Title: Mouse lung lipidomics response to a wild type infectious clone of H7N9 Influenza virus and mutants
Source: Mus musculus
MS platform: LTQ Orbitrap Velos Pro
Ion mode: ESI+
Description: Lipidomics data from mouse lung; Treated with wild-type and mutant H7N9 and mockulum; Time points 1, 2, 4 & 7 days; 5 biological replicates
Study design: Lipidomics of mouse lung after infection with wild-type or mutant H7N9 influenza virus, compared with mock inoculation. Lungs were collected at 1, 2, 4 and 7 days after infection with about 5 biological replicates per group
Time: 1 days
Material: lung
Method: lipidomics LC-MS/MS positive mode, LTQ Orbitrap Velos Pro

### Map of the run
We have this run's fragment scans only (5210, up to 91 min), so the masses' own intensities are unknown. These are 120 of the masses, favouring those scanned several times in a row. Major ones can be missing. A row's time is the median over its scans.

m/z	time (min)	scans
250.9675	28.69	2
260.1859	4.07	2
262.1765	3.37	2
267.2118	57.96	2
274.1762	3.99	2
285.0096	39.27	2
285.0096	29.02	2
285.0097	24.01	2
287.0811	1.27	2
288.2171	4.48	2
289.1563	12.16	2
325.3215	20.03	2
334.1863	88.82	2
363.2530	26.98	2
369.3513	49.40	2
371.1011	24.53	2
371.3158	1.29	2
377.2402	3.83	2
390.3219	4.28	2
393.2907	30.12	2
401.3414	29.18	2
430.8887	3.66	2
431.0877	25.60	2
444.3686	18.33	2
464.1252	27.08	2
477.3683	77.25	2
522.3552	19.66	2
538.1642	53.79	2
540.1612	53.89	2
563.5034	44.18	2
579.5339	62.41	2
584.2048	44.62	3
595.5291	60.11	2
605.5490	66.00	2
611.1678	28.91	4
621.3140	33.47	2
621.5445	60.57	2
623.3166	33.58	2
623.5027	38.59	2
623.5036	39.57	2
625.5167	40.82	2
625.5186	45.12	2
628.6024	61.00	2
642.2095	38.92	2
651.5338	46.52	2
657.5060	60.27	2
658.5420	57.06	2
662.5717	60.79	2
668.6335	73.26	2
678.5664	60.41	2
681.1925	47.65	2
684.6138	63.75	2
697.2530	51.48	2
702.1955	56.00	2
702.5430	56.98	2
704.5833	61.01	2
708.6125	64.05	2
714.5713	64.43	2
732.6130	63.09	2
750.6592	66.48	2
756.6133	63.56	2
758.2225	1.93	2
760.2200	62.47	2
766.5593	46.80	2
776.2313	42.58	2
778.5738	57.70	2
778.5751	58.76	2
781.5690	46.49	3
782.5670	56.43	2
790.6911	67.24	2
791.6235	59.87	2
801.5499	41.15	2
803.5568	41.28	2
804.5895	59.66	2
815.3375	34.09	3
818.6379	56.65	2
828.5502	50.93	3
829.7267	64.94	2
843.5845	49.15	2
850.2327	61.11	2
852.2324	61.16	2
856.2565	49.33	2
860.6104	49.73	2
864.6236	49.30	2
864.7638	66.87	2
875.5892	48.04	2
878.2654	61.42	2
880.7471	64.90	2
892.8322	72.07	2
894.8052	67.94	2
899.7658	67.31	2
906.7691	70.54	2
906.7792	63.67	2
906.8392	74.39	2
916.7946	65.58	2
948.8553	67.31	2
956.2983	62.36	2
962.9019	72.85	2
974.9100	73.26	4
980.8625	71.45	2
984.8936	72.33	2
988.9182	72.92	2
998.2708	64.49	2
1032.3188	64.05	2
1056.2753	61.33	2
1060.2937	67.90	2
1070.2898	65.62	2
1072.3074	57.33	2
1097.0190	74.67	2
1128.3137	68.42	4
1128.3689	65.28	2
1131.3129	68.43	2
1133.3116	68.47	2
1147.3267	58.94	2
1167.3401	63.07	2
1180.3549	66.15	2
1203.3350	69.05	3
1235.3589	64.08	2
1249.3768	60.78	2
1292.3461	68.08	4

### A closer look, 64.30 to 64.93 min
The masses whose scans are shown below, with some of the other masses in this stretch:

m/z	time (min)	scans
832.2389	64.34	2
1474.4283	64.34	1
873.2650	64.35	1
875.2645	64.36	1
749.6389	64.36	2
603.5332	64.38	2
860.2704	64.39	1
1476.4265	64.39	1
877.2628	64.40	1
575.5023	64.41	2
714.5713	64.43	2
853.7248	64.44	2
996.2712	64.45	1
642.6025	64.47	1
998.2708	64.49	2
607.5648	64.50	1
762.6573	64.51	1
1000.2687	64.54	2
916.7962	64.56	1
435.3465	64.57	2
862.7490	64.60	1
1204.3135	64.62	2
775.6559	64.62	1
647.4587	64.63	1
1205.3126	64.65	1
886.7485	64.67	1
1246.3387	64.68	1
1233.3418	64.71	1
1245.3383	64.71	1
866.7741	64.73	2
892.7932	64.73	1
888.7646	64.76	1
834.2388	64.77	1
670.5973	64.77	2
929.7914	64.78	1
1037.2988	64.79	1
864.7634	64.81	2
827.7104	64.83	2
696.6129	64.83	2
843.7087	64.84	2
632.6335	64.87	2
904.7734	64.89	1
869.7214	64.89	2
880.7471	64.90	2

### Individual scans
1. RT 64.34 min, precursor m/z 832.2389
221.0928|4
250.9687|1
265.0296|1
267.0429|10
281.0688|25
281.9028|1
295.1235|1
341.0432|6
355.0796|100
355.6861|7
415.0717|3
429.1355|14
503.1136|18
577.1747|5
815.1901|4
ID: Likely siloxane background ion. This scan alone may not settle the call.

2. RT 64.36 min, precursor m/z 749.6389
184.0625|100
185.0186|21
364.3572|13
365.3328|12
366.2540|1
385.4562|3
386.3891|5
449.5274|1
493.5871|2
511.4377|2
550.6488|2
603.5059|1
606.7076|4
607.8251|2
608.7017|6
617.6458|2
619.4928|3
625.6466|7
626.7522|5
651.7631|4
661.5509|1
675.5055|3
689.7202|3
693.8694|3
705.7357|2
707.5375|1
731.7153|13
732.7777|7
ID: Ion formula probably C45H85N2O6+. This ion alone may not settle the call.
Peaks: m/z 364.3572 C24H46NO+; m/z 185.0186 C6H5N2O5+; m/z 184.0625 C11H8N2O+•

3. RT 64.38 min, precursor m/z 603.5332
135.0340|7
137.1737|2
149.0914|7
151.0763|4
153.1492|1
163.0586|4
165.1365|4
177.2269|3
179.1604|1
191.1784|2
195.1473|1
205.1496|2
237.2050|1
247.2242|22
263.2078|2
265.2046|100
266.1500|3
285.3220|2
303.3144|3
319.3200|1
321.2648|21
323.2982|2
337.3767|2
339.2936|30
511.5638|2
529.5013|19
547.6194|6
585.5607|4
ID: Ion formula probably C39H71O4+. Much of the strong signal is not assigned to this ion.

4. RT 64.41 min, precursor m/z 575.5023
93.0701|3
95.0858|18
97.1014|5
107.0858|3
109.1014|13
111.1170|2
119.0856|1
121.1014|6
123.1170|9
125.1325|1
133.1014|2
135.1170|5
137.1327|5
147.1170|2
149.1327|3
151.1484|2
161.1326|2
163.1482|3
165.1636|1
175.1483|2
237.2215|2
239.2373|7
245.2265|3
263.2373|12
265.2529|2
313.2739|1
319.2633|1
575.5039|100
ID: Composition C37H67O4+; not identified further. Class: Glycerolipids.
Peaks: m/z 575.5039 C37H67O4+ precursor; m/z 319.2633 C21H35O2+; m/z 313.2739 C19H37O3+; m/z 265.2529 C18H33O+; m/z 263.2373 C18H31O+; m/z 245.2265 C18H29+; m/z 239.2373 C16H31O+; m/z 237.2215 C16H29O+; m/z 175.1483 C13H19+; m/z 165.1636 C12H21+; m/z 163.1482 C12H19+; m/z 161.1326 C12H17+; m/z 151.1484 C11H19+; m/z 149.1327 C11H17+; m/z 147.1170 C11H15+; m/z 137.1327 C10H17+; m/z 135.1170 C10H15+; m/z 133.1014 C10H13+; m/z 125.1325 C9H17+; m/z 123.1170 C9H15+; m/z 121.1014 C9H13+; m/z 119.0856 C9H11+; m/z 111.1170 C8H15+; m/z 109.1014 C8H13+; m/z 107.0858 C8H11+; m/z 97.1014 C7H13+; m/z 95.0858 C7H11+; m/z 93.0701 C7H9+

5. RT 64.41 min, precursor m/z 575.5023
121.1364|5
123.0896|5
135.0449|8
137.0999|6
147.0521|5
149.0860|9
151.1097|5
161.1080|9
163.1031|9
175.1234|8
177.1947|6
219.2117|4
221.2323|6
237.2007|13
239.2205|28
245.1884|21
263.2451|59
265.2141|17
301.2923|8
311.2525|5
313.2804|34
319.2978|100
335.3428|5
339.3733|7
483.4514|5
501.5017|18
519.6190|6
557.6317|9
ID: Composition C37H67O4+; not identified further. This scan alone may not settle the call.

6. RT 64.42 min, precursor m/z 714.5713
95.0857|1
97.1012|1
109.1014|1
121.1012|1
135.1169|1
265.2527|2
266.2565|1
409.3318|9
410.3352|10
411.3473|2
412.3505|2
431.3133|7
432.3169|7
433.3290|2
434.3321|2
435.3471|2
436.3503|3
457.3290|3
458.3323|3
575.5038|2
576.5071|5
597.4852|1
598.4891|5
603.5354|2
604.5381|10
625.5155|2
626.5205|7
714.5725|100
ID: Low-mass fragments fit 135.1169 C10H15+, 121.1012 C9H13+, 109.1014 C8H13+, 97.1012 C7H13+, 95.0857 C7H11+. Formula: undetermined. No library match.

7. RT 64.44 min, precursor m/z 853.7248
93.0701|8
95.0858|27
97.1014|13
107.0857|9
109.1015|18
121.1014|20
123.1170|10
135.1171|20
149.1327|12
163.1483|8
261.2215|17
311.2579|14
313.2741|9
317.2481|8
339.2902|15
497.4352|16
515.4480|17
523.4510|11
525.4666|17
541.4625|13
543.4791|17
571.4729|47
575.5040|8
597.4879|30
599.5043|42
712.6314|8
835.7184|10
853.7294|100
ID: Ion formula probably C55H97O6+.
Peaks: m/z 853.7294 C55H97O6+ precursor; m/z 835.7184 C55H95O5+; m/z 599.5043 C39H67O4+; m/z 597.4879 C39H65O4+; m/z 575.5040 C37H67O4+; m/z 571.4729 C37H63O4+; m/z 543.4791 C36H63O3+; m/z 541.4625 C36H61O3+; m/z 525.4666 C36H61O2+; m/z 523.4510 C36H59O2+; m/z 515.4480 C34H59O3+; m/z 497.4352 C34H57O2+; m/z 339.2902 C21H39O3+; m/z 317.2481 C21H33O2+; m/z 313.2741 C19H37O3+; m/z 311.2579 C19H35O3+; m/z 261.2215 C18H29O+; m/z 163.1483 C12H19+; m/z 149.1327 C11H17+; m/z 135.1171 C10H15+; m/z 123.1170 C9H15+; m/z 121.1014 C9H13+; m/z 109.1015 C8H13+; m/z 107.0857 C8H11+; m/z 97.1014 C7H13+; m/z 95.0858 C7H11+; m/z 93.0701 C7H9+

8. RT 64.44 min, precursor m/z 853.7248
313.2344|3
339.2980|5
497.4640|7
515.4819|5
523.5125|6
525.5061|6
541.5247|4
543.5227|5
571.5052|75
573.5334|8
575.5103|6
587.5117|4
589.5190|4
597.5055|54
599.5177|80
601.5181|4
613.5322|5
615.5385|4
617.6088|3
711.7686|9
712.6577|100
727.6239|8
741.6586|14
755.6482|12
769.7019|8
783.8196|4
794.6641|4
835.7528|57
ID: Composition C55H97O6+; not identified further. This scan alone may not settle the call.

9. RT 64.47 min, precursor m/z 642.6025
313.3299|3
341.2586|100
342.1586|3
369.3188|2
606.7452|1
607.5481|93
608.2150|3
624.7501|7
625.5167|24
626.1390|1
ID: Ion formula probably C39H80NO5+.

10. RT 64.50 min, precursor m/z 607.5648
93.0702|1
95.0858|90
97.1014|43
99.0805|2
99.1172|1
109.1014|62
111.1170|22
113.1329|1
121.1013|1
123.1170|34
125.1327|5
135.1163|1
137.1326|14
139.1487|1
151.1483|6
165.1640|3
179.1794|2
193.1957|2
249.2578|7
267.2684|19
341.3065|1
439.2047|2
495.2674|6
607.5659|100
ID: Composition C39H75O4+; not identified further.
Peaks: m/z 607.5659 C39H75O4+ precursor; m/z 267.2684 C18H35O+; m/z 249.2578 C18H33+; m/z 151.1483 C11H19+; m/z 137.1326 C10H17+; m/z 125.1327 C9H17+; m/z 123.1170 C9H15+; m/z 111.1170 C8H15+; m/z 109.1014 C8H13+; m/z 97.1014 C7H13+; m/z 95.0858 C7H11+

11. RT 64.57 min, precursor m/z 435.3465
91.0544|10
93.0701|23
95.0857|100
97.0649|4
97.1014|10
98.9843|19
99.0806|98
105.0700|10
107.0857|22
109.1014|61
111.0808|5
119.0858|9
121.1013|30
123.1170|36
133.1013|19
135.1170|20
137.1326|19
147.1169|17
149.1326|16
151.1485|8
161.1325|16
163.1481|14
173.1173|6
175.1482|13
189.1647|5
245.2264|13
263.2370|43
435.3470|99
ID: C27H47O4+; most likely C27H48O5 as [M+H-H2O]+. No structure assigned.
Peaks: m/z 435.3470 C27H47O4+ precursor; m/z 263.2370 C18H31O+; m/z 245.2264 C18H29+; m/z 189.1647 C14H21+; m/z 175.1482 C13H19+; m/z 173.1173 C9H17O3+; m/z 163.1481 C12H19+; m/z 161.1325 C12H17+; m/z 151.1485 C11H19+; m/z 149.1326 C11H17+; m/z 147.1169 C11H15+; m/z 137.1326 C10H17+; m/z 135.1170 C10H15+; m/z 133.1013 C10H13+; m/z 123.1170 C9H15+; m/z 121.1013 C9H13+; m/z 119.0858 C9H11+; m/z 111.0808 C7H11O+; m/z 109.1014 C8H13+; m/z 107.0857 C8H11+; m/z 105.0700 C8H9+; m/z 99.0806 C6H11O+; m/z 97.1014 C7H13+; m/z 97.0649 C6H9O+; m/z 95.0857 C7H11+; m/z 93.0701 C7H9+; m/z 91.0544 C7H7+

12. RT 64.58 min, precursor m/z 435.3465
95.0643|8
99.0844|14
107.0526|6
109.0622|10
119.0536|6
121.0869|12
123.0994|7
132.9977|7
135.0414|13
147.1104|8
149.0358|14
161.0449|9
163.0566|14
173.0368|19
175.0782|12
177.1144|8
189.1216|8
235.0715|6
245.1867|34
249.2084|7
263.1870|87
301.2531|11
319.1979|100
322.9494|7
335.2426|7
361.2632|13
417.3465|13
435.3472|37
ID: Composition C27H47O4+; not identified further. This scan alone may not settle the call. Much of the strong signal is not assigned to this ion.

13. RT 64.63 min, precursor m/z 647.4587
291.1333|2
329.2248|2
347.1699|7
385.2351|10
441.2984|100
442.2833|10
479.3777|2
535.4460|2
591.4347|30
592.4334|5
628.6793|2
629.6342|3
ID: Composition C42H64O3P+; not identified further. This scan alone may not settle the call.

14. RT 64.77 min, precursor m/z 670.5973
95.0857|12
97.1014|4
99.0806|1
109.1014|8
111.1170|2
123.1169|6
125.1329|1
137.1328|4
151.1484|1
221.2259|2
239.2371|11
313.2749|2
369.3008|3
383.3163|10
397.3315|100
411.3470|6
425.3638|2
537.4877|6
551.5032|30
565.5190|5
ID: Level 3: TG 37:0 | C40H76O6 | [M+NH4]+.
Peaks: m/z 565.5190 C36H69O4+; m/z 551.5032 C35H67O4+; m/z 537.4877 C34H65O4+; m/z 411.3470 C25H47O4+; m/z 397.3315 C24H45O4+; m/z 383.3163 C23H43O4+; m/z 239.2371 C16H31O+; m/z 123.1169 C9H15+; m/z 109.1014 C8H13+; m/z 97.1014 C7H13+; m/z 95.0857 C7H11+

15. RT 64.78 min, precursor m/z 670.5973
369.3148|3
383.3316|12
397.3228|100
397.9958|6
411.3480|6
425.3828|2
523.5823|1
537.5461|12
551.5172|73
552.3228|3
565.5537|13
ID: Ion formula probably C40H80NO6+. Much of the strong signal is not assigned to this ion.

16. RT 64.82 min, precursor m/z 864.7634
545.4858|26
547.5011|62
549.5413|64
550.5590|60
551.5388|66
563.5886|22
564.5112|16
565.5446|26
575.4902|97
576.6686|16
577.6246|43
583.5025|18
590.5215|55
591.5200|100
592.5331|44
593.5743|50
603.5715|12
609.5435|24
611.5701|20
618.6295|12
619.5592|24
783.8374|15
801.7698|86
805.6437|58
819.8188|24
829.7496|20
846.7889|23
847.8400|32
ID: Composition C53H102NO7+; not identified further. This ion alone may not settle the call.

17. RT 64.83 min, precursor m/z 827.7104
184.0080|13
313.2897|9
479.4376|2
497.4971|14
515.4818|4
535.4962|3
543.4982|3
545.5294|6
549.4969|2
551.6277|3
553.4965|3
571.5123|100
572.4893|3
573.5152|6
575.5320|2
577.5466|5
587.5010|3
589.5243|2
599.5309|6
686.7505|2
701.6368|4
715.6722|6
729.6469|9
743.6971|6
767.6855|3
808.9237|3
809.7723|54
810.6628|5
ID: Ion formula probably C53H95O6+.

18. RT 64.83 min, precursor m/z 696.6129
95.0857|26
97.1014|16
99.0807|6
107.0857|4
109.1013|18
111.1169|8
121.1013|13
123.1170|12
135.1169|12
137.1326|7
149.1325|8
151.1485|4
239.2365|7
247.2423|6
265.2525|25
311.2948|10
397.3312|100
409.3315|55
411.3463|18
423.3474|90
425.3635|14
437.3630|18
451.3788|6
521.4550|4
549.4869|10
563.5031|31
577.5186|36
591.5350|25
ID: triacylglycerol; TG 39:1; C42H78O6; [M+NH4]+. Sum composition; the individual chains are not resolved.
Peaks: m/z 591.5350 C38H71O4+; m/z 577.5186 C37H69O4+; m/z 563.5031 C36H67O4+; m/z 549.4869 C35H65O4+; m/z 451.3788 C28H51O4+; m/z 437.3630 C27H49O4+; m/z 425.3635 C26H49O4+; m/z 423.3474 C26H47O4+; m/z 411.3463 C25H47O4+; m/z 409.3315 C25H45O4+; m/z 397.3312 C24H45O4+; m/z 311.2948 C20H39O2+; m/z 265.2525 C18H33O+; m/z 247.2423 C18H31+; m/z 239.2365 C16H31O+; m/z 151.1485 C11H19+; m/z 149.1325 C11H17+; m/z 137.1326 C10H17+; m/z 135.1169 C10H15+; m/z 123.1170 C9H15+; m/z 121.1013 C9H13+; m/z 111.1169 C8H15+; m/z 109.1013 C8H13+; m/z 99.0807 C6H11O+; m/z 97.1014 C7H13+; m/z 95.0857 C7H11+

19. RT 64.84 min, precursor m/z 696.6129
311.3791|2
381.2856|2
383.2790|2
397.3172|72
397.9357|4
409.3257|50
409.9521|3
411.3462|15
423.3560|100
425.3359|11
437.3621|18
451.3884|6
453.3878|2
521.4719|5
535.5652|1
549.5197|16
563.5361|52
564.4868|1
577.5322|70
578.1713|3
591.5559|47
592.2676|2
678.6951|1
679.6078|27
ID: Composition C42H82NO6+; not identified further. This scan alone may not settle the call.

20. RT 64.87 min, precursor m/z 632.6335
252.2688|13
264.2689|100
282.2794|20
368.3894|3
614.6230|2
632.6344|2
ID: Cer 18:1;O2/24:0, C42H83NO3, [M+H-H2O]+; ceramide by its class-specific fragments. Double-bond positions are not determined.
Peaks: m/z 632.6344 C42H82NO2+ precursor; m/z 282.2794 C18H36NO+; m/z 264.2689 C18H34N+; m/z 252.2688 C17H34N+

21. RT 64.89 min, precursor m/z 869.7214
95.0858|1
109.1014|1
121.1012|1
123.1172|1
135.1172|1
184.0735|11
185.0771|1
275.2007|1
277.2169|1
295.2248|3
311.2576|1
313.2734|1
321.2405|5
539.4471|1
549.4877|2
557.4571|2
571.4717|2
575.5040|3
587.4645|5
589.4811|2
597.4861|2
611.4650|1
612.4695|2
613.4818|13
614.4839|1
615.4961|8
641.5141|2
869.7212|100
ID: Low-mass fragments fit 135.1172 C10H15+, 123.1172 C9H15+, 121.1012 C9H13+, 109.1014 C8H13+, 95.0858 C7H11+. Formula: undetermined. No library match.

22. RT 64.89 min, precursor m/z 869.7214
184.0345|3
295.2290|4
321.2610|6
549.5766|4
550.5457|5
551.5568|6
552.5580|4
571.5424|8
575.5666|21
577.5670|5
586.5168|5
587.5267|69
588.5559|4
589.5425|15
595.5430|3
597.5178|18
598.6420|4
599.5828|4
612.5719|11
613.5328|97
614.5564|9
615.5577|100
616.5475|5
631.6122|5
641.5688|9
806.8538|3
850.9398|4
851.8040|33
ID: Ion formula probably C53H98NaO7+.
Peaks: m/z 641.5688 C39H77O6+; m/z 615.5577 C37H75O6+; m/z 589.5425 C35H73O6+; m/z 587.5267 C35H71O6+; m/z 571.5424 C37H72NaO2+; m/z 551.5568 C40H71+

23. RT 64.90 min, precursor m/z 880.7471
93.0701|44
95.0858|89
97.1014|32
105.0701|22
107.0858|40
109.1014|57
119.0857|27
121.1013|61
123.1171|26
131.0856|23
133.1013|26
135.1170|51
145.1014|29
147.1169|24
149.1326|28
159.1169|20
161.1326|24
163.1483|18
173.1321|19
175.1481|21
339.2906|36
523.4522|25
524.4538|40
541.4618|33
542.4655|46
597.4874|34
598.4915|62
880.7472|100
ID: Low-mass fragments fit 173.1321 C13H17+, 163.1483 C12H19+, 161.1326 C12H17+, 159.1169 C12H15+, 149.1326 C11H17+, 147.1169 C11H15+, 145.1014 C11H13+, 135.1170 C10H15+, 133.1013 C10H13+, 131.0856 C10H11+, 123.1171 C9H15+, 121.1013 C9H13+, 119.0857 C9H11+, 109.1014 C8H13+, 107.0858 C8H11+, 105.0701 C8H9+, 97.1014 C7H13+, 95.0858 C7H11+, 93.0701 C7H9+. Formula: undetermined. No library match.

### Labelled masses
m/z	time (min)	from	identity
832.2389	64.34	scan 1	probably a siloxane background ion
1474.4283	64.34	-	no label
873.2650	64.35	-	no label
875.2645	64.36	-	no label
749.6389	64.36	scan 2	tentatively C45H85N2O6+
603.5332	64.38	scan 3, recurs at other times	tentatively C39H71O4+ (the spectrum may be mixed) (perhaps background, or a peak's tail)
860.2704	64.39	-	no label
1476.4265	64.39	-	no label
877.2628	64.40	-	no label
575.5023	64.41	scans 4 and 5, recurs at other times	C37H67O4+ (perhaps background, or a peak's tail)
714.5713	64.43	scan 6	no label
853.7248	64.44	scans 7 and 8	tentatively C55H97O6+
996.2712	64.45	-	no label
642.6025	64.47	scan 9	tentatively C39H80NO5+
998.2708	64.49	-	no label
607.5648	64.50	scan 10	C39H75O4+
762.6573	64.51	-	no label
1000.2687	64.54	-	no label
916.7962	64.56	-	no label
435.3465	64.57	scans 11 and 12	probably C27H48O5 [M+H-H2O]+
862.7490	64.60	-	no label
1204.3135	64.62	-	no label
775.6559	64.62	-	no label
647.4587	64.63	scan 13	probably C42H64O3P+
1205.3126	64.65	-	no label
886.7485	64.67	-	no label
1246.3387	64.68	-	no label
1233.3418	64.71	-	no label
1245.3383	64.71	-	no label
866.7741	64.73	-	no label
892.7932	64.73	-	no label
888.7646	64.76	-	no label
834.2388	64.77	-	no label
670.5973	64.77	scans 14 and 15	TG 37:0, C40H76O6 [M+NH4]+
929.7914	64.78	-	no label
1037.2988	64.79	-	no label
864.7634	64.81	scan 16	probably C53H102NO7+
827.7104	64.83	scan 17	tentatively C53H95O6+
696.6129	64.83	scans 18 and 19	TG 39:1, C42H78O6 [M+NH4]+
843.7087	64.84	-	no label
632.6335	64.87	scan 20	Cer 18:1;O2/24:0, C42H83NO3 [M+H-H2O]+
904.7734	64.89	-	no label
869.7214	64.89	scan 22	tentatively C53H98NaO7+
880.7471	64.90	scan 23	no label